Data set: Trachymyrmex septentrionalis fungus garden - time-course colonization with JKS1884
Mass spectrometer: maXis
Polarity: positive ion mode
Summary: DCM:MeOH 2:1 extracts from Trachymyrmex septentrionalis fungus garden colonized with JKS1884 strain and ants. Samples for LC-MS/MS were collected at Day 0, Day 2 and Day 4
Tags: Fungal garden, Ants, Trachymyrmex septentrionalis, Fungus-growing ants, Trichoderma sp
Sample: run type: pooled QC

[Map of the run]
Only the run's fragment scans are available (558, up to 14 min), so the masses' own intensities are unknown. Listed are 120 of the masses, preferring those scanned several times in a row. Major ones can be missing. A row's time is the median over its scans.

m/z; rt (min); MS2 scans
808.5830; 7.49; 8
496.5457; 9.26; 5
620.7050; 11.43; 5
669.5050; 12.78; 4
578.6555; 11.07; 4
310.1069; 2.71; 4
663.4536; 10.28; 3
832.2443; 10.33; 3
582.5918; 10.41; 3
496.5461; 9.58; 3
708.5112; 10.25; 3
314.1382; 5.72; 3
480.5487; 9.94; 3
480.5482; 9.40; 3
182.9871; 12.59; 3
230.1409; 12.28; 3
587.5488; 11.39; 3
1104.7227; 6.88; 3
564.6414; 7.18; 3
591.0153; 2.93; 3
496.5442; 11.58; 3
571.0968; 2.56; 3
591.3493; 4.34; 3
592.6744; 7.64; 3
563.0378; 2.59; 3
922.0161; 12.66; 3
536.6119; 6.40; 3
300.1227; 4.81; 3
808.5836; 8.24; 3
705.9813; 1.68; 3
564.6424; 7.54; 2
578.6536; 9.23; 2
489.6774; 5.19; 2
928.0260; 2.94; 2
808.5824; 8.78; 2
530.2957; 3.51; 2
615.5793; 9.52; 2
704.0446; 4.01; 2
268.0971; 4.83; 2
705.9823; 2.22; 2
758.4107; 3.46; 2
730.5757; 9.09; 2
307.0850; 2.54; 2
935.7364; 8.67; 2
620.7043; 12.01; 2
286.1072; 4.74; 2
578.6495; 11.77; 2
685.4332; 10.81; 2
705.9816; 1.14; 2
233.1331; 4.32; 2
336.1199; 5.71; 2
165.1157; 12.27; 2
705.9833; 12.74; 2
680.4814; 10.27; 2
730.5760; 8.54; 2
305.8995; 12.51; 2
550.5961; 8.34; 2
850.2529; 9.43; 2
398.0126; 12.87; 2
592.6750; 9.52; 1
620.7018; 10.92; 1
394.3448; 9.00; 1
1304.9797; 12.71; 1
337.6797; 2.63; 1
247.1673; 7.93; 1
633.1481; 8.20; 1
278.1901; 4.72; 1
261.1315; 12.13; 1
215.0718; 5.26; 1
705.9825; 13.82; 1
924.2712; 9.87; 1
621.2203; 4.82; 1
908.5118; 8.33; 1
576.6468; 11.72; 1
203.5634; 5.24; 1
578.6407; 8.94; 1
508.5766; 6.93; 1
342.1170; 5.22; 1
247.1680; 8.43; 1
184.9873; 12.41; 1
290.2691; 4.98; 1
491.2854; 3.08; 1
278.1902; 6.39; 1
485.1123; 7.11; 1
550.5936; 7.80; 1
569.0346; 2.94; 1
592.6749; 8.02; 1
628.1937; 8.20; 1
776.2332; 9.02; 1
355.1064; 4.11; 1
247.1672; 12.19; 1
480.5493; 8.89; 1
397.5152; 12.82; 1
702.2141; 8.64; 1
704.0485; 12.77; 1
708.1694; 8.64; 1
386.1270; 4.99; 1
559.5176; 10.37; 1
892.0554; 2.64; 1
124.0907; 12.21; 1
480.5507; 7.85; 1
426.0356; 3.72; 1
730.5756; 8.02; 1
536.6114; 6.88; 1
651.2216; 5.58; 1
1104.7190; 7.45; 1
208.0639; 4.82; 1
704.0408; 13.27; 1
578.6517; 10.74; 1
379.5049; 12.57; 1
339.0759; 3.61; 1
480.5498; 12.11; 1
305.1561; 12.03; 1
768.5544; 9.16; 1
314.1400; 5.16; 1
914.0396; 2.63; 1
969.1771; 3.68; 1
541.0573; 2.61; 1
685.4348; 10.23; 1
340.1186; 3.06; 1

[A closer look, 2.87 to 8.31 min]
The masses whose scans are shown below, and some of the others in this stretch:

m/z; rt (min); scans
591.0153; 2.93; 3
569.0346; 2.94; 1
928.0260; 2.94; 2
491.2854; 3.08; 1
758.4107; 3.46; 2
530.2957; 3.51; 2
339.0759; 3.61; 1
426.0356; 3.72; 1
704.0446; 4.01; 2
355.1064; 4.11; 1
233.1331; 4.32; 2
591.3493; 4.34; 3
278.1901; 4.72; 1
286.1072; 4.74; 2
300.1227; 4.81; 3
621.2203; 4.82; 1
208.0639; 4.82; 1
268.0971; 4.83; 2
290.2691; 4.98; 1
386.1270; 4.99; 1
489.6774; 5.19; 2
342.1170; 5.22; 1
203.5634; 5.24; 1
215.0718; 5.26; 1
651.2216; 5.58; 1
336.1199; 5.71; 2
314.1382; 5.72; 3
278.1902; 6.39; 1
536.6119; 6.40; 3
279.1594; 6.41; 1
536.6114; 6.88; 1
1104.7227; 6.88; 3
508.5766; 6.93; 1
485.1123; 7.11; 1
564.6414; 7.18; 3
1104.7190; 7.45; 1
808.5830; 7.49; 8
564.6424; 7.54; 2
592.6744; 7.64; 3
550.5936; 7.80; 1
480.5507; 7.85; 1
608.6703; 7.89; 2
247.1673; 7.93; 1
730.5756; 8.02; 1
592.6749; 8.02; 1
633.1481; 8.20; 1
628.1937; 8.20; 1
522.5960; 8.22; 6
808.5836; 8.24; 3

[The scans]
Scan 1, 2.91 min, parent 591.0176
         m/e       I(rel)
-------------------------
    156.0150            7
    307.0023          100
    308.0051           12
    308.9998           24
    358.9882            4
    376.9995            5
Composition C20H18Cl2N8NaO4S2+; not identified further. Likely class: Benzene and substituted derivatives.

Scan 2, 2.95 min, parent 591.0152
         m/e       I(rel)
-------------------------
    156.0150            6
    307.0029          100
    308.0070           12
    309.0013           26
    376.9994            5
Composition C20H18Cl2N8NaO4S2+; not identified further. Likely class: Benzene and substituted derivatives.

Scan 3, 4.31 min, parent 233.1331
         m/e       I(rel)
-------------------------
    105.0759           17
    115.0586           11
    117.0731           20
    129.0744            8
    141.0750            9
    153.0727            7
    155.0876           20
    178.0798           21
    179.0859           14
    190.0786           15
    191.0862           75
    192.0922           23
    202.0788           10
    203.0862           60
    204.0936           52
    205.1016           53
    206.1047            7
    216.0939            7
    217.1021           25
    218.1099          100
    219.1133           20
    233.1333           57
Composition C18H17+; not identified further. Likely class: Dibenzocycloheptenes.
Annotated peaks: m/z 178.0798 C14H10+•; m/z 179.0859 C14H11+ (loss of C4H6); m/z 190.0786 C15H10+•; m/z 191.0862 C15H11+ (loss of C3H6); m/z 203.0862 C16H11+ (loss of C2H6); m/z 204.0936 C16H12+•; m/z 205.1016 C16H13+ (loss of C2H4); m/z 217.1021 C17H13+ (loss of CH4); m/z 218.1099 C17H14+•; m/z 233.1333 C18H17+ (precursor)

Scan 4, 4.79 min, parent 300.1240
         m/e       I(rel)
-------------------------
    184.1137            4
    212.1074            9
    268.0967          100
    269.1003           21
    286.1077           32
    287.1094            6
Ion C17H18NO4+, likely [M+H]+ of C17H17NO4; structure open. Likely class: Coumarins and derivatives.
Candidates for C17H17NO4 [M+H]+, with the chance of each: COC(=O)c1cc2cc3c4c(c2oc1=O)CCCN4CCC3 (in silico) 0.20; not listed 0.80
Annotated peaks: m/z 184.1137 C13H14N+; m/z 212.1074 C14H14NO+ (loss of C3H4O3); m/z 268.0967 C16H14NO3+ (loss of CH4O); m/z 286.1077 C16H16NO4+ (loss of CH2)

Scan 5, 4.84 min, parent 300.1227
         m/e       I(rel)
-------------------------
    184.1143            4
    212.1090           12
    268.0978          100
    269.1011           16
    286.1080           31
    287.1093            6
Ion C17H18NO4+, likely [M+H]+ of C17H17NO4; structure open. Likely class: Coumarins and derivatives.
Candidates for C17H17NO4 [M+H]+, with the chance of each: COC(=O)c1cc2cc3c4c(c2oc1=O)CCCN4CCC3 (in silico) 0.20; not listed 0.80
Annotated peaks: m/z 184.1143 C13H14N+; m/z 212.1090 C14H14NO+ (loss of C3H4O3); m/z 268.0978 C16H14NO3+ (loss of CH4O); m/z 286.1080 C16H16NO4+ (loss of CH2)

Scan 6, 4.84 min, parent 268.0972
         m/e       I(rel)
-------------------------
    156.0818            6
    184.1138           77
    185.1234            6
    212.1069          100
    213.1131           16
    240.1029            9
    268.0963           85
Composition C16H14NO3+; not identified further. Likely class: Coumarins and derivatives.
Annotated peaks: m/z 156.0818 C11H10N+; m/z 184.1138 C13H14N+ (loss of C3O3); m/z 212.1069 C14H14NO+ (loss of C2O2); m/z 240.1029 C15H14NO2+ (loss of CO); m/z 268.0963 C16H14NO3+ (precursor)

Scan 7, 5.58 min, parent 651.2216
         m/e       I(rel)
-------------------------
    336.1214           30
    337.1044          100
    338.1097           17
Tentative composition C36H36NaO10+. This scan alone may not settle the call.

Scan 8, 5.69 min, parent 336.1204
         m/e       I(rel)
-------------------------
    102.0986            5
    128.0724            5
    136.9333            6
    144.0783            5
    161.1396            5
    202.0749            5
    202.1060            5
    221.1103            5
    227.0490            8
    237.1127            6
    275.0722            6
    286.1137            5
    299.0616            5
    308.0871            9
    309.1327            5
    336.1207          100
Composition C18H19NNaO4+; not identified further. This ion alone may not settle the call.

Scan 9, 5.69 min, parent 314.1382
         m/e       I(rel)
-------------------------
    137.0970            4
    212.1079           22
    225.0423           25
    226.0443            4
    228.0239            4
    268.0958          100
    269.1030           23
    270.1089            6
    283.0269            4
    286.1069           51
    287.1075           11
Composition C18H20NO4+; not identified further. This scan alone may not settle the call.

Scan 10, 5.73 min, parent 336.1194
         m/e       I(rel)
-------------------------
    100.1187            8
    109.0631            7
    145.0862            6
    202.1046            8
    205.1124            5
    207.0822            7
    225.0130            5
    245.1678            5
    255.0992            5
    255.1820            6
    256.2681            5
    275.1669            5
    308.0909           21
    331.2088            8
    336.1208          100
Composition C18H19NNaO4+; not identified further. This ion alone may not settle the call.

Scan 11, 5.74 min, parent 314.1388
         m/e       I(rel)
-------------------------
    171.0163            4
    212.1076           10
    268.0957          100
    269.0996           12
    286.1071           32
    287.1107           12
Composition C18H20NO4+; not identified further. This scan alone may not settle the call.

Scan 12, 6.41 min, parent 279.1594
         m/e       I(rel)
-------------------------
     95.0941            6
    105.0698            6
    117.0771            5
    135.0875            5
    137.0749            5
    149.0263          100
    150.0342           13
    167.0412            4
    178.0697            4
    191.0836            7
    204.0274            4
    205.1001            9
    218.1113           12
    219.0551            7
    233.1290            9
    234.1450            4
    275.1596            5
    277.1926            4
Ion C16H23O4+, likely [M+H]+ of C16H22O4; structure open. Much of the strong signal is not assigned to this ion.

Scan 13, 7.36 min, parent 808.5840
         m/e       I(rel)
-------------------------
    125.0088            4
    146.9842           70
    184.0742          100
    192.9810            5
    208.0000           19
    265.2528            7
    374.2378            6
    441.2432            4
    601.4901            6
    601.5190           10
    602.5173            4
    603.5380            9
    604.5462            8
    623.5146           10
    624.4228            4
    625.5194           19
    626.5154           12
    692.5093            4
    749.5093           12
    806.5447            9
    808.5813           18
Tentative composition C44H84NNaO8P+. Likely class: Glycerophospholipids.
Annotated peaks: m/z 146.9842 C4H4O4P+; m/z 208.0000 C3H8NNaO6P+; m/z 623.5146 C36H73NaO4P+; m/z 749.5093 C41H75NaO8P+ (loss of C3H9N); m/z 808.5813 C44H84NNaO8P+ (precursor)

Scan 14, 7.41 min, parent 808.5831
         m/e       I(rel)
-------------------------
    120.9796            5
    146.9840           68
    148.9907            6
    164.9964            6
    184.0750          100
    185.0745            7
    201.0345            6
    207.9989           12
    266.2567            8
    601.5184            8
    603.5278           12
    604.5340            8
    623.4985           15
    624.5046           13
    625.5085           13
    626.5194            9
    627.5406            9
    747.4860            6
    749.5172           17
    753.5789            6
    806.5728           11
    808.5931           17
Likely the lipid PC 38:5 (C46H82NO8P, [M+H]+).
Annotated peaks: m/z 146.9840 C4H4O4P+; m/z 164.9964 C4H6O5P+; m/z 184.0750 C5H15NO4P+; m/z 601.5184 C39H69O4+; m/z 604.5340 C38H70NO4+; m/z 624.5046 C40H66NO4+; m/z 749.5172 C43H74O8P+ (loss of C3H9N); m/z 753.5789 C44H82O7P+ (loss of C2HNO); m/z 808.5931 C46H83NO8P+ (precursor)

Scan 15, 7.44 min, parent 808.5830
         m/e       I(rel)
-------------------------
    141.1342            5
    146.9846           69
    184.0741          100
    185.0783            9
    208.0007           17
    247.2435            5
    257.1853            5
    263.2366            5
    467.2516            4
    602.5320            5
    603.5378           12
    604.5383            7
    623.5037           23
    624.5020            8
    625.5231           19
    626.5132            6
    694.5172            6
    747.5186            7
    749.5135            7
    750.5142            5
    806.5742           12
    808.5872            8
Likely the lipid PC 38:5 (C46H82NO8P, [M+H]+). This scan alone may not settle the call.
Annotated peaks: m/z 146.9846 C4H4O4P+; m/z 184.0741 C5H15NO4P+; m/z 208.0007 C5H7NO6P+; m/z 247.2435 C18H31+; m/z 263.2366 C18H31O+; m/z 602.5320 C35H73NO4P+; m/z 603.5378 C39H71O4+; m/z 694.5172 C40H73NO6P+; m/z 749.5135 C43H74O8P+ (loss of C3H9N); m/z 750.5142 C42H73NO8P+ (loss of C4H10); m/z 808.5872 C46H83NO8P+ (precursor)

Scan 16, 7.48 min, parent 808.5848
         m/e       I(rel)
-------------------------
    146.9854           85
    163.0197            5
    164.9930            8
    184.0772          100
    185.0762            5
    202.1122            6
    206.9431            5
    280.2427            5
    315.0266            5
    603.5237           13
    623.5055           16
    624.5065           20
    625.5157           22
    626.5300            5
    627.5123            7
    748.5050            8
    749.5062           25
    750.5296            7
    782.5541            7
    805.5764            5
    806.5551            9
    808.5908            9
A weak lead: PC 38:5, C46H82NO8P, [M+H]+.
Annotated peaks: m/z 146.9854 C4H4O4P+; m/z 184.0772 C12H10NO+; m/z 315.0266 C12H12O8P+; m/z 808.5908 C46H83NO8P+ (precursor)

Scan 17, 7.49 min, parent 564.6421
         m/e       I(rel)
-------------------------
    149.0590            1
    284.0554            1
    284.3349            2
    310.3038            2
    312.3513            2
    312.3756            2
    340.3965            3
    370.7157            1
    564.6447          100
Tentative composition C39H82N+.

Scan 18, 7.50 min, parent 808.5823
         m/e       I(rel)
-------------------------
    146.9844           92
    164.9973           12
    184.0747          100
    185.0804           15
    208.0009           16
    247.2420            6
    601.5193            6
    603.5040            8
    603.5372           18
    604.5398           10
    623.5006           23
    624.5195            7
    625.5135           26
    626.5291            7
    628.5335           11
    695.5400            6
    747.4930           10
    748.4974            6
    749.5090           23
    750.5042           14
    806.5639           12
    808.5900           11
Likely the lipid PC 38:5 (C46H82NO8P, [M+H]+). This scan alone may not settle the call.
Annotated peaks: m/z 146.9844 C4H4O4P+; m/z 184.0747 C5H15NO4P+; m/z 208.0009 C5H7NO6P+; m/z 247.2420 C18H31+; m/z 601.5193 C39H69O4+; m/z 603.5040 C38H67O5+; m/z 603.5372 C39H71O4+; m/z 623.5006 C34H72O7P+; m/z 628.5335 C40H70NO4+; m/z 695.5400 C41H76O6P+; m/z 808.5900 C46H83NO8P+ (precursor)

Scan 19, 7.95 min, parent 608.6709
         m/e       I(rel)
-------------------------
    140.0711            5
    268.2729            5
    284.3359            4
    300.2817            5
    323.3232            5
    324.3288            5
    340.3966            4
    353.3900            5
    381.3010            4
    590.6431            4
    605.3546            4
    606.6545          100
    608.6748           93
Ranked ion formulas (unconfirmed): C41H86NO+, score 0.53.

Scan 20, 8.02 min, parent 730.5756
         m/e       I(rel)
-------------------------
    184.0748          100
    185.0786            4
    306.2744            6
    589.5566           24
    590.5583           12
Composition C41H81NO7P+; not identified further. Likely class: Glycerophospholipids.
Annotated peaks: m/z 184.0748 C5H15NO4P+; m/z 589.5566 C39H73O3+

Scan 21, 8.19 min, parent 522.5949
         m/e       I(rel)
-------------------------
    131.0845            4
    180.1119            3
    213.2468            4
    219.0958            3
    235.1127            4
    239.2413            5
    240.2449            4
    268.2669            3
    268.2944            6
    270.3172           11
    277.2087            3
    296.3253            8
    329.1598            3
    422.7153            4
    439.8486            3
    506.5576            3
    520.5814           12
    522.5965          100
Tentative composition C36H76N+.

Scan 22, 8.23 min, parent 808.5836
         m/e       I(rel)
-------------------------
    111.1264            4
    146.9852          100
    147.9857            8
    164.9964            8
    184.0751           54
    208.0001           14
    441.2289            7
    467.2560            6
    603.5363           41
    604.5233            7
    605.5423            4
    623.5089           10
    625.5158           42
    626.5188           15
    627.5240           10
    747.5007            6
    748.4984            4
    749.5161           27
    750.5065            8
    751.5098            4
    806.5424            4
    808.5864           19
Likely the lipid PC 38:5 (C46H82NO8P, [M+H]+).
Annotated peaks: m/z 146.9852 C4H4O4P+; m/z 164.9964 C4H6O5P+; m/z 184.0751 C5H15NO4P+; m/z 467.2560 C25H40O6P+; m/z 603.5363 C39H71O4+; m/z 623.5089 C41H67O4+; m/z 749.5161 C43H74O8P+ (loss of C3H9N); m/z 750.5065 C42H73NO8P+ (loss of C4H10); m/z 808.5864 C46H83NO8P+ (precursor)

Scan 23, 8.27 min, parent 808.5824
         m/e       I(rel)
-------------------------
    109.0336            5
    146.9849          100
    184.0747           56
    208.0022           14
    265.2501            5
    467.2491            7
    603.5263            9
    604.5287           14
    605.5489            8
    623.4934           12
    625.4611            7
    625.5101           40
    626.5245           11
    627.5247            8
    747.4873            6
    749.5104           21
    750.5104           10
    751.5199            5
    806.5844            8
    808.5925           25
Likely the lipid PC 38:5 (C46H82NO8P, [M+H]+).
Annotated peaks: m/z 146.9849 C4H4O4P+; m/z 184.0747 C5H15NO4P+; m/z 208.0022 C5H7NO6P+; m/z 625.4611 C36H66O6P+; m/z 749.5104 C43H74O8P+ (loss of C3H9N); m/z 750.5104 C42H73NO8P+ (loss of C4H10); m/z 808.5925 C46H83NO8P+ (precursor)

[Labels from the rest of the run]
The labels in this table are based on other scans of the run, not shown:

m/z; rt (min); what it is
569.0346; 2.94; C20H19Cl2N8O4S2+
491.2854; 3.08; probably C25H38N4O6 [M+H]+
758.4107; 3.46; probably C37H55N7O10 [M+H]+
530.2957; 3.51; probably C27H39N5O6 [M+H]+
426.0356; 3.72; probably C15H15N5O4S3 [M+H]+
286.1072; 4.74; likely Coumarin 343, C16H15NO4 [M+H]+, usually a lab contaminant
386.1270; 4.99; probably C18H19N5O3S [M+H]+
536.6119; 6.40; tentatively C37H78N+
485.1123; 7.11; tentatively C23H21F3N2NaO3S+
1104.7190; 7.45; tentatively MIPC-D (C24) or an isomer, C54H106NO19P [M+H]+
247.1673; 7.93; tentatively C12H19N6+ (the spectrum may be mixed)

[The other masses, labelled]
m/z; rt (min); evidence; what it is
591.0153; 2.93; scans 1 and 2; C20H18Cl2N8NaO4S2+
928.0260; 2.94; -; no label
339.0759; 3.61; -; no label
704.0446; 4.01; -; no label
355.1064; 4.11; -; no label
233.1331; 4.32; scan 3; C18H17+
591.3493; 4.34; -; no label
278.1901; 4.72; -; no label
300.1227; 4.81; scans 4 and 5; probably C17H17NO4 [M+H]+
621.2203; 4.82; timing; probably [2M+Na]+ of the molecule that gives 300.1227 (C17H17NO4)
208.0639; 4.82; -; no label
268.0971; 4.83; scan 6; C16H14NO3+
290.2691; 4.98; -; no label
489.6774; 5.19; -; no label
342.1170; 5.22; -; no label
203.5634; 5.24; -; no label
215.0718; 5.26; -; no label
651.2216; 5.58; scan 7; tentatively C36H36NaO10+
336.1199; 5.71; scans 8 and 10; probably C18H19NNaO4+
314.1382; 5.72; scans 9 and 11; probably C18H20NO4+
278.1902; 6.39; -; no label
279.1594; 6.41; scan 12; probably C16H22O4 [M+H]+ (the spectrum may be mixed)
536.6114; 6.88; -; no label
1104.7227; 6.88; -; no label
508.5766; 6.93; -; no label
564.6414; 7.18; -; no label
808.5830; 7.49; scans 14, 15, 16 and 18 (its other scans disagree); likely PC 38:5, C46H82NO8P [M+H]+
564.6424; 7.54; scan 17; tentatively C39H82N+
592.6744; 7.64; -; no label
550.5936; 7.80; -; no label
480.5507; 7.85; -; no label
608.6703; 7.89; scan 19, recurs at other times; no label (perhaps background, or a peak's tail)
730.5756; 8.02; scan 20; C41H81NO7P+
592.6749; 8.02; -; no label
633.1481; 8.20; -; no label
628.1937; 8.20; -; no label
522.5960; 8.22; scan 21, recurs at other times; tentatively C36H76N+ (perhaps background, or a peak's tail)
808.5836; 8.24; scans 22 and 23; likely PC 38:5, C46H82NO8P [M+H]+

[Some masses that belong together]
- At 4.81 min, 2 masses probably come from one molecule, C17H17NO4: 300.1227 [M+H]+ and 621.2203 [2M+Na]+.